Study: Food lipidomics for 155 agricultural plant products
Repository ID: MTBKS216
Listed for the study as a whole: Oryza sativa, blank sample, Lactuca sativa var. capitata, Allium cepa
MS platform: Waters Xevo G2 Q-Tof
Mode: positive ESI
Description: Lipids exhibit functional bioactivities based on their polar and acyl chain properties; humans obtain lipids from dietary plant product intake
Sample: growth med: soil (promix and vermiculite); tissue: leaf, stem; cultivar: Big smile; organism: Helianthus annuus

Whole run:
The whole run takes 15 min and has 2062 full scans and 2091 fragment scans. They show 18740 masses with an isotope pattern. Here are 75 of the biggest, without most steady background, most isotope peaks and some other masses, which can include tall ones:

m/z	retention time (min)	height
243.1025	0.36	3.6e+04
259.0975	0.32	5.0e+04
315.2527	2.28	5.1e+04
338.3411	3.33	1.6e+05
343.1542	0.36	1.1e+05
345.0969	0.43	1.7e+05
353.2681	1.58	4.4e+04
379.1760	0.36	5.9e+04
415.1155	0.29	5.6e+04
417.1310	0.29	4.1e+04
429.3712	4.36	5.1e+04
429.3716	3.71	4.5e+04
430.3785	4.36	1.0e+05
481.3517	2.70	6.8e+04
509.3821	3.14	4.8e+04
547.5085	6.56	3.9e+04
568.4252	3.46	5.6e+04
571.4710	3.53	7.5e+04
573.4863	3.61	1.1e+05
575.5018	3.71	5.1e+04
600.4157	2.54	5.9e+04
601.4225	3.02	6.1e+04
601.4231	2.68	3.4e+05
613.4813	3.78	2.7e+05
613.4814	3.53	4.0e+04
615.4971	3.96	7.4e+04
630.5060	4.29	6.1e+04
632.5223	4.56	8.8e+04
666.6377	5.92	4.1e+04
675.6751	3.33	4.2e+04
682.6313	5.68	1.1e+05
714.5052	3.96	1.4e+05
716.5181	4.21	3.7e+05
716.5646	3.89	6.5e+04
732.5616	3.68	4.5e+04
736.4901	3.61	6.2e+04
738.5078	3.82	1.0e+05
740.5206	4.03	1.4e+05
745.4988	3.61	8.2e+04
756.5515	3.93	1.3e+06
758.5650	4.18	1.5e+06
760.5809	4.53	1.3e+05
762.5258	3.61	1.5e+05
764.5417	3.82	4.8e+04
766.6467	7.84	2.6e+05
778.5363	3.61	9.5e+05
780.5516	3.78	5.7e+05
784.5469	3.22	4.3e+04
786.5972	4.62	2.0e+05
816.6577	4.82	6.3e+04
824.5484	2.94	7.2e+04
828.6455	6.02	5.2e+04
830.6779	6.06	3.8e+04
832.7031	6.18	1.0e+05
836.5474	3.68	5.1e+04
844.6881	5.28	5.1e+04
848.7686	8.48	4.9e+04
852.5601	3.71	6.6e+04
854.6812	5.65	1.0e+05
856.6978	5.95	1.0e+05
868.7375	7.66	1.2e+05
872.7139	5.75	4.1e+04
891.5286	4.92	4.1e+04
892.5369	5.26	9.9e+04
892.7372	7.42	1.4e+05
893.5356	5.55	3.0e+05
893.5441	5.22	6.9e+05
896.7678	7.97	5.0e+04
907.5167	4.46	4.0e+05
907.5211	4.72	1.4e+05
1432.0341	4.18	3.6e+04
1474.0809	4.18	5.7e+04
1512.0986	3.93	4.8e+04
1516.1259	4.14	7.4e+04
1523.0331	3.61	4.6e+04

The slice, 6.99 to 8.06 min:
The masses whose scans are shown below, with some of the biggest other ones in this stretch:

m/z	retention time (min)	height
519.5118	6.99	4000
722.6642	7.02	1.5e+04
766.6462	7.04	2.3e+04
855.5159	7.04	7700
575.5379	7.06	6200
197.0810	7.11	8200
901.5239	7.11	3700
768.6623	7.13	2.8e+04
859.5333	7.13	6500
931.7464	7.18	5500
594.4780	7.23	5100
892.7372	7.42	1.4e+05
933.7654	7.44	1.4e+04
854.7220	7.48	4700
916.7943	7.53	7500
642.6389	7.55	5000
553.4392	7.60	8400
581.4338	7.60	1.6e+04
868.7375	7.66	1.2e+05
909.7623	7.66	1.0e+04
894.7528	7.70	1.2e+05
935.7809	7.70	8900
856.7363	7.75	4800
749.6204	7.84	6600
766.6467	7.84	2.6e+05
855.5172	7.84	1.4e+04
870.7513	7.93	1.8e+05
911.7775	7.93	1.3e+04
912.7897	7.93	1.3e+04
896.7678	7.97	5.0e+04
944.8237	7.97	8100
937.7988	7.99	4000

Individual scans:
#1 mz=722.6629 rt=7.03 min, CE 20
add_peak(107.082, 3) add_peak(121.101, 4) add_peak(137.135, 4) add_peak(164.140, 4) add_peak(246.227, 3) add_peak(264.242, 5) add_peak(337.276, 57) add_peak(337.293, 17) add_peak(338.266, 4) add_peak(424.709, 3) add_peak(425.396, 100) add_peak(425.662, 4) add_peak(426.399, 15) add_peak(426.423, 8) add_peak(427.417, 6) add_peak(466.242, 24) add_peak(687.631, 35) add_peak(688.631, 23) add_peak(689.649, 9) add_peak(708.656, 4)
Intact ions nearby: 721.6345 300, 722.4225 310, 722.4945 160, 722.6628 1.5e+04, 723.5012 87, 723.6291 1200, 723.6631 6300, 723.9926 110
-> The ion is C45H88NO5+. Likely class: Glycerolipids.
Peak formulas, by exact mass:
  425.396: C27H53O3+
  427.417: C27H55O3+
  687.631: C45H83O4+ (loss of H2O + NH3)
  708.656: C44H86NO5+ (loss of CH2)

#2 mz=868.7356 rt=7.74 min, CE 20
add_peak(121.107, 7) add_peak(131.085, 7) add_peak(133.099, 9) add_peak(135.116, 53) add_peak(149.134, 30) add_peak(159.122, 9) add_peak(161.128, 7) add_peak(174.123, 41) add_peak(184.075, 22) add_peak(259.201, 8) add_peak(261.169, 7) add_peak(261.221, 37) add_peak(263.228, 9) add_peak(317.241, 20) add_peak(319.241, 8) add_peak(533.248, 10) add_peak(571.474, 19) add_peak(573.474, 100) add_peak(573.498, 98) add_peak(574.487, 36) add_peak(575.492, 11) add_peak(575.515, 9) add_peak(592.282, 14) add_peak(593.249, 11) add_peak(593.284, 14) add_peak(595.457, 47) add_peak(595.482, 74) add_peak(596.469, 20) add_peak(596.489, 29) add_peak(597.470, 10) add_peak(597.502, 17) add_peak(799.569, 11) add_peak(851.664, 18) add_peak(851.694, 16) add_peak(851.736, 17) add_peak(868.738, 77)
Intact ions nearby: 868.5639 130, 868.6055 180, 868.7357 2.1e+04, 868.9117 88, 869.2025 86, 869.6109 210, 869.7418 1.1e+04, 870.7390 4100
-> The ion is C55H98NO6+. Likely class: Glycerolipids.
Peak formulas, by exact mass:
  131.085: C10H11+
  135.116: C10H15+
  184.075: C12H10NO+
  261.169: C13H25O5+
  261.221: C18H29O+
  319.241: C24H31+
  571.474: C37H63O4+
  574.487: C36H64NO4+
  575.515: C41H67O+
  596.469: C38H62NO4+
  596.489: C35H66NO6+
  868.738: precursor

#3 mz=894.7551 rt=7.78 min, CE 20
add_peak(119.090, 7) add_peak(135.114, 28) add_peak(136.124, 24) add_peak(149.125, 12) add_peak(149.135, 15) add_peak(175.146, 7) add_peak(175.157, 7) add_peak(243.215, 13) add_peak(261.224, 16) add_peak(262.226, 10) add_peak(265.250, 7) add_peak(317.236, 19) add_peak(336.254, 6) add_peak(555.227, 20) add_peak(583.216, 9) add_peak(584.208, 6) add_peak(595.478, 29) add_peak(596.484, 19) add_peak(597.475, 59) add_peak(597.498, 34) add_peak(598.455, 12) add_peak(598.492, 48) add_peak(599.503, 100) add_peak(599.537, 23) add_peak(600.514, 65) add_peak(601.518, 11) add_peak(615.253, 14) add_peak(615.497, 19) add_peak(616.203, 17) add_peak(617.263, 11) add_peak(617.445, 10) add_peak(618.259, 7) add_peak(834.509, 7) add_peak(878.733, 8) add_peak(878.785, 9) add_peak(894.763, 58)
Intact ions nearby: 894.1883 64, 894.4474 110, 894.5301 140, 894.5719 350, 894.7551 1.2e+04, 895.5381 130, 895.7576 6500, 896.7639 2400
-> The ion is C57H100NO6+. Likely class: Glycerolipids.
Peak formulas, by exact mass:
  261.224: C18H29O+
  336.254: C20H34NO3+
  596.484: C35H66NO6+
  599.503: C39H67O4+
  599.537: C40H71O3+
  615.497: C39H67O5+
  894.763: precursor

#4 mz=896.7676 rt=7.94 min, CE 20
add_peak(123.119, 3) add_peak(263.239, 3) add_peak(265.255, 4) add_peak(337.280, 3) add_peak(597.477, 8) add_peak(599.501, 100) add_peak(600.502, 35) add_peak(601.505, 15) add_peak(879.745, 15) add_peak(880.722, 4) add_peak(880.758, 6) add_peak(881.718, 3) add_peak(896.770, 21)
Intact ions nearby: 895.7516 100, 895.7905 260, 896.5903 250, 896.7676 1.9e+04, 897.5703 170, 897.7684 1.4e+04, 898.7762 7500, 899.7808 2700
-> The ion is C57H102NO6+. Likely class: Glycerolipids.
Peak formulas, by exact mass:
  265.255: C18H33O+
  599.501: C39H67O4+
  879.745: C57H99O6+ (loss of NH3)
  896.770: precursor

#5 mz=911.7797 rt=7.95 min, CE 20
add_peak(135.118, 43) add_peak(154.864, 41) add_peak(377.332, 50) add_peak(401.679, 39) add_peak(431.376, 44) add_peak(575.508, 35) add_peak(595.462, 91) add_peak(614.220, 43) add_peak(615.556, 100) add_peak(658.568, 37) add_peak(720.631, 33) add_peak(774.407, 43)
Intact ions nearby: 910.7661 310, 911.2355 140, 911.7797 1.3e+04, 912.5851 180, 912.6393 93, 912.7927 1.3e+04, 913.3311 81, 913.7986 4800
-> The ion is C57H103N2O6+. Another ion of the same compound would help confirm this.
Peak formulas, by exact mass:
  615.556: C37H75O6+
  720.631: C48H82NO3+

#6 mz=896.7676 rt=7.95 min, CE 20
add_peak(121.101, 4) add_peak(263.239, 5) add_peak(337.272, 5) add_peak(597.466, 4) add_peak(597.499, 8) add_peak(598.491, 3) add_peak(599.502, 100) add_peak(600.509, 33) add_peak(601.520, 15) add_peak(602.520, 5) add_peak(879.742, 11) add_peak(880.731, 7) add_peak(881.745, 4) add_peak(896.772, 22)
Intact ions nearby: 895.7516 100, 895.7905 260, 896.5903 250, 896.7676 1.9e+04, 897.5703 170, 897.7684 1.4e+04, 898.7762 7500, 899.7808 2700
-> triacylglycerol; TG 54:6; C57H98O6; [M+NH4]+.
Peak formulas, by exact mass:
  263.239: C18H31O+
  337.272: C21H37O3+
  599.502: C39H67O4+
  601.520: C39H69O4+
  602.520: C38H68NO4+
  879.742: C57H99O6+ (loss of NH3)
  880.731: C56H98NO6+ (loss of CH4)
  896.772: precursor

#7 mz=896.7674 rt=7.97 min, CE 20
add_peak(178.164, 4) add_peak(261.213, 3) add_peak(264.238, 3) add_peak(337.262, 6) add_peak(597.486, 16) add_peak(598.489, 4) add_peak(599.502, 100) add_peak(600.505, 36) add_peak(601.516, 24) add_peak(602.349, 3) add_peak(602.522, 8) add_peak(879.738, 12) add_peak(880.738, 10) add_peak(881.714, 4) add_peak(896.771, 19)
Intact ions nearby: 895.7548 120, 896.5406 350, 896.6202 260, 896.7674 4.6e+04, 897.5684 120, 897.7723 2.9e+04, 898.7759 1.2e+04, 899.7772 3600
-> Lipid: TG 54:6 (C57H98O6, [M+NH4]+).
Peak formulas, by exact mass:
  597.486: C39H65O4+
  599.502: C39H67O4+
  601.516: C39H69O4+
  879.738: C57H99O6+ (loss of NH3)
  880.738: C56H98NO6+ (loss of CH4)
  896.771: precursor

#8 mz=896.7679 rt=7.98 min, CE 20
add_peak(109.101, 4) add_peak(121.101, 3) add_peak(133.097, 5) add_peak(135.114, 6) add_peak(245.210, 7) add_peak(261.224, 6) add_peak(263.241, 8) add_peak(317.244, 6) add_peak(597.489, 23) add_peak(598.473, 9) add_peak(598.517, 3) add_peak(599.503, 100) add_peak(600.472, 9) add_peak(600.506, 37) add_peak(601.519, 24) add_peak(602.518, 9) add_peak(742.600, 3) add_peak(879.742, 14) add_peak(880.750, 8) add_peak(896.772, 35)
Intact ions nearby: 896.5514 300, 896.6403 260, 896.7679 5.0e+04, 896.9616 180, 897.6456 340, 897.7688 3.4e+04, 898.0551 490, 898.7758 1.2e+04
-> [M+NH4]+ of TG 54:6, C57H98O6 (rule-based lipid annotation).
Peak formulas, by exact mass:
  109.101: C8H13+
  245.210: C14H29O3+
  597.489: C39H65O4+
  599.503: C39H67O4+
  601.519: C39H69O4+
  602.518: C38H68NO4+
  879.742: C57H99O6+ (loss of NH3)
  896.772: precursor

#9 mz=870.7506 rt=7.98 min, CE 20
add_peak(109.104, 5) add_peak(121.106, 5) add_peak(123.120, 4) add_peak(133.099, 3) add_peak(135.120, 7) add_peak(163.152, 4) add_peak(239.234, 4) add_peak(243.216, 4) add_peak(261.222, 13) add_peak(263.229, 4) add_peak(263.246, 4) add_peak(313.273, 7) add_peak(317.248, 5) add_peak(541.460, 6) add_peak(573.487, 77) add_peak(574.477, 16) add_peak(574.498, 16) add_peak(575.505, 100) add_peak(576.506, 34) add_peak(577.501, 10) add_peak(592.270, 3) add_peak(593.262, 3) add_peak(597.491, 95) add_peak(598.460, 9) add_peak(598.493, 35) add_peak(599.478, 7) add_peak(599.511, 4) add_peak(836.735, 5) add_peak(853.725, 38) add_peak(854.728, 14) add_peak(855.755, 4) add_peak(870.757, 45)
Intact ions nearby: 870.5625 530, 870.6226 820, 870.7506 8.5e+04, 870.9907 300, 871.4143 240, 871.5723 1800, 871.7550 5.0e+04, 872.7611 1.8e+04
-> Level 3: TG 52:5 | C55H96O6 | [M+NH4]+.
Peak formulas, by exact mass:
  261.222: C18H29O+
  313.273: C19H37O3+
  317.248: C21H33O2+
  541.460: C36H61O3+
  573.487: C37H65O4+
  575.505: C37H67O4+
  597.491: C39H65O4+
  853.725: C55H97O6+ (loss of NH3)
  870.757: precursor

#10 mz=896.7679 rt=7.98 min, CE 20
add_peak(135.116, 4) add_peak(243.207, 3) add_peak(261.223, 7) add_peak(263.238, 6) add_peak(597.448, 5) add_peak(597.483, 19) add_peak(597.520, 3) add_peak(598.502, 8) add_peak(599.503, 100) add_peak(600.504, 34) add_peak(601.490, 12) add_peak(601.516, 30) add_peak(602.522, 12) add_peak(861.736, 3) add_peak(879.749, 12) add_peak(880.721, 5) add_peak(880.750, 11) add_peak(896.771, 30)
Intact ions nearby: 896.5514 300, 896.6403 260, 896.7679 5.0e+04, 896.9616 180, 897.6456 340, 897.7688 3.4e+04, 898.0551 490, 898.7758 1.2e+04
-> The ion is C57H102NO6+. Likely class: Glycerolipids.
Peak formulas, by exact mass:
  135.116: C10H15+
  261.223: C18H29O+
  263.238: C18H31O+
  597.448: C38H61O5+
  597.483: C39H65O4+
  598.502: C35H68NO6+
  599.503: C39H67O4+
  601.516: C39H69O4+
  879.749: C57H99O6+ (loss of NH3)
  896.771: precursor

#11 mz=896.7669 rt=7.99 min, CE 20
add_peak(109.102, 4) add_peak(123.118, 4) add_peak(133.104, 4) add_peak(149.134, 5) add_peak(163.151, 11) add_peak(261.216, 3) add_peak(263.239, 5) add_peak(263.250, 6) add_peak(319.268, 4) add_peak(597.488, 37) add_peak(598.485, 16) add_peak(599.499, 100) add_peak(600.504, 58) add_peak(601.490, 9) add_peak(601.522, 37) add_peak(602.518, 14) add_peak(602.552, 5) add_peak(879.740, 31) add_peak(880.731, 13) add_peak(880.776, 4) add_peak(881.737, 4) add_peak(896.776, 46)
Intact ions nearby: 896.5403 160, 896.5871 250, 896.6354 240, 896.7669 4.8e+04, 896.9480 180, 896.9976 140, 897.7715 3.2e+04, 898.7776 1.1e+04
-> The ion is C57H102NO6+. Likely class: Glycerolipids.
Peak formulas, by exact mass:
  123.118: C9H15+
  149.134: C11H17+
  263.239: C18H31O+
  597.488: C39H65O4+
  598.485: C38H64NO4+
  599.499: C39H67O4+
  600.504: C38H66NO4+
  601.522: C39H69O4+
  602.518: C38H68NO4+
  602.552: C39H72NO3+
  879.740: C57H99O6+ (loss of NH3)
  896.776: precursor

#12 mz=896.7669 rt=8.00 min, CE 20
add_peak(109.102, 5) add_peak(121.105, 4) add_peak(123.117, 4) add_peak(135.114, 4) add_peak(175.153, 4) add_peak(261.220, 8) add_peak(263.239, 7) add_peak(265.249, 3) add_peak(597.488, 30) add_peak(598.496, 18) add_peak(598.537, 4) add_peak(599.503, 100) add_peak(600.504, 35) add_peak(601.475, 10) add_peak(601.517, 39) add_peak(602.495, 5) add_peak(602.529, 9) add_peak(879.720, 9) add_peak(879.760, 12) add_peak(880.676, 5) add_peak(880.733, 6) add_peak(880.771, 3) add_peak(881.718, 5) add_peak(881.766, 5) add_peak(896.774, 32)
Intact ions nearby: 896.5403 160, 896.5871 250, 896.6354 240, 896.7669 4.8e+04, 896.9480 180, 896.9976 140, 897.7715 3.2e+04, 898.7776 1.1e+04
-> The ion is C57H102NO6+. Likely class: Glycerolipids.
Peak formulas, by exact mass:
  109.102: C8H13+
  123.117: C9H15+
  261.220: C18H29O+
  263.239: C18H31O+
  597.488: C39H65O4+
  599.503: C39H67O4+
  601.517: C39H69O4+
  880.733: C56H98NO6+ (loss of CH4)
  896.774: precursor

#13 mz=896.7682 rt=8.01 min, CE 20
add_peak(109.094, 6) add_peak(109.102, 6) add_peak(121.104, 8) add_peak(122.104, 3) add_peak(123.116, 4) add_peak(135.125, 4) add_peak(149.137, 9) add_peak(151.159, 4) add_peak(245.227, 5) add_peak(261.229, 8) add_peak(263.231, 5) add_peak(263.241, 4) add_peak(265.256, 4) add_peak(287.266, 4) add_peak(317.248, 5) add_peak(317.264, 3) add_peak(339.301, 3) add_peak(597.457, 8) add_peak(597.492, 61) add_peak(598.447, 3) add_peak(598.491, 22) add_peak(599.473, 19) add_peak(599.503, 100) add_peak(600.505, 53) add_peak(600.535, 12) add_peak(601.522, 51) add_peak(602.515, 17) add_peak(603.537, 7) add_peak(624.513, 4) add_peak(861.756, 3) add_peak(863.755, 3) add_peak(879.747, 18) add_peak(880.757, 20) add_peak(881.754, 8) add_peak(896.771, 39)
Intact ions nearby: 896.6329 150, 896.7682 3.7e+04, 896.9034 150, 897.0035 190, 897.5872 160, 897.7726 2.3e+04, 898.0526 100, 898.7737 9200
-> Lipid: TG 54:6 (C57H98O6, [M+NH4]+).
Peak formulas, by exact mass:
  109.102: C8H13+
  245.227: C18H29+
  317.248: C21H33O2+
  597.492: C39H65O4+
  599.503: C39H67O4+
  600.535: C39H70NO3+
  601.522: C39H69O4+
  602.515: C38H68NO4+
  603.537: C39H71O4+
  879.747: C57H99O6+ (loss of NH3)
  896.771: precursor

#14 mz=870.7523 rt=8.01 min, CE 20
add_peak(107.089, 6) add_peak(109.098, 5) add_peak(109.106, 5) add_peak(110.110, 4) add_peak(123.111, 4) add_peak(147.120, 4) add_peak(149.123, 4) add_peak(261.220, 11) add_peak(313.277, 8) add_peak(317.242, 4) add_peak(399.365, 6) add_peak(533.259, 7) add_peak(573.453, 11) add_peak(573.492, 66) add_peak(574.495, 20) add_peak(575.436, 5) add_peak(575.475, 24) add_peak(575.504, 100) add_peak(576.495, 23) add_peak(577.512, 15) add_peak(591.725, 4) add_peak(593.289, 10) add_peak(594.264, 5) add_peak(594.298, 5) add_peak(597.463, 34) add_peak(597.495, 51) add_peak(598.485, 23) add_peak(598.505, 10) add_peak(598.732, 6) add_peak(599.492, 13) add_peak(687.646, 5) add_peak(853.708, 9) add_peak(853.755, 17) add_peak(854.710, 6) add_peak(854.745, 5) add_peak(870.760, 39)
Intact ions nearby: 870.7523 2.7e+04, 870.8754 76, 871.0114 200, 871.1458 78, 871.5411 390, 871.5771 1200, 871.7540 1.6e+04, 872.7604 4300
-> The ion is C55H100NO6+. Likely class: Glycerolipids.
Peak formulas, by exact mass:
  261.220: C18H29O+
  399.365: C28H47O+
  573.453: C36H61O5+
  573.492: C37H65O4+
  575.504: C37H67O4+
  576.495: C36H66NO4+
  598.485: C38H64NO4+
  598.505: C35H68NO6+
  687.646: C42H87O6+
  870.760: precursor

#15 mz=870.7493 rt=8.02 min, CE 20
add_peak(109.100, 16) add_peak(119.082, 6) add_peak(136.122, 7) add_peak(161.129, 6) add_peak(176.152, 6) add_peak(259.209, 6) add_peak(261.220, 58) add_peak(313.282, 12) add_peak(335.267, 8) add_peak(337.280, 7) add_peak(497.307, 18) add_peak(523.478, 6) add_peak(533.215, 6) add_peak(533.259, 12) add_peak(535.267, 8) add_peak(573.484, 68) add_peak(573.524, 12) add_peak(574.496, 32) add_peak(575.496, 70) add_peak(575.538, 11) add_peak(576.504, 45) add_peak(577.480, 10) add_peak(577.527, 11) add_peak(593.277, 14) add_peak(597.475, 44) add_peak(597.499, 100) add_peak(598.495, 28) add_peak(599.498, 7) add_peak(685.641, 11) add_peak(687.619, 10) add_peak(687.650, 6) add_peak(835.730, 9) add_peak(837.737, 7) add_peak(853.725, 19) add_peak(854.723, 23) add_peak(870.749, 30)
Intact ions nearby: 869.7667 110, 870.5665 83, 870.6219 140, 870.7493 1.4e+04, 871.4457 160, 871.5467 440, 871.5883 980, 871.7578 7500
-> The ion is C55H100NO6+. Likely class: Glycerolipids.
Peak formulas, by exact mass:
  261.220: C18H29O+
  573.484: C37H65O4+
  573.524: C38H69O3+
  575.538: C38H71O3+
  576.504: C36H66NO4+
  577.480: C36H65O5+
  687.650: C42H87O6+
  853.725: C55H97O6+ (loss of NH3)
  854.723: C54H96NO6+ (loss of CH4)
  870.749: precursor

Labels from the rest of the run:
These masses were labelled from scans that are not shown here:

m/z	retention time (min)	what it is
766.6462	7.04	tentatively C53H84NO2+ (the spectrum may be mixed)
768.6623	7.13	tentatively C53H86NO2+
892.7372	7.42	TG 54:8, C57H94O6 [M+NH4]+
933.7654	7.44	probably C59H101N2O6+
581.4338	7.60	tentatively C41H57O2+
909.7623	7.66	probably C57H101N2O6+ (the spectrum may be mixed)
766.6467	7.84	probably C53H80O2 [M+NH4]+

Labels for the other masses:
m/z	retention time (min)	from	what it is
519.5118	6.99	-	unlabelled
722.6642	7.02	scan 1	C45H88NO5+
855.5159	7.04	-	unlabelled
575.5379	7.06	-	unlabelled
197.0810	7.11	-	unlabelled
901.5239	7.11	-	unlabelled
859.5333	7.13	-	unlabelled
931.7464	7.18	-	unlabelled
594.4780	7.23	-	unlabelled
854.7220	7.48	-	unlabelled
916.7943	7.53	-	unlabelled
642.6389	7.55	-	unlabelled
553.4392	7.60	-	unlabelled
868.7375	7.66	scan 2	C55H98NO6+
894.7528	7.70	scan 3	C57H100NO6+
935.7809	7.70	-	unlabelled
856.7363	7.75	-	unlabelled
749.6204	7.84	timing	probably [M+H]+ of the molecule that gives 766.6467 (C53H80O2)
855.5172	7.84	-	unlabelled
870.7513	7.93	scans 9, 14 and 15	TG 52:5, C55H96O6 [M+NH4]+
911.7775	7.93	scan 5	probably C57H103N2O6+
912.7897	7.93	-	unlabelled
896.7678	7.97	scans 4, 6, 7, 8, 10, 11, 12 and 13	TG 54:6, C57H98O6 [M+NH4]+
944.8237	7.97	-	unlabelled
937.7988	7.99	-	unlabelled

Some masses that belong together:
- At 7.84 min, 2 masses probably come from one molecule, C53H80O2: 766.6467 [M+NH4]+ and 749.6204 [M+H]+.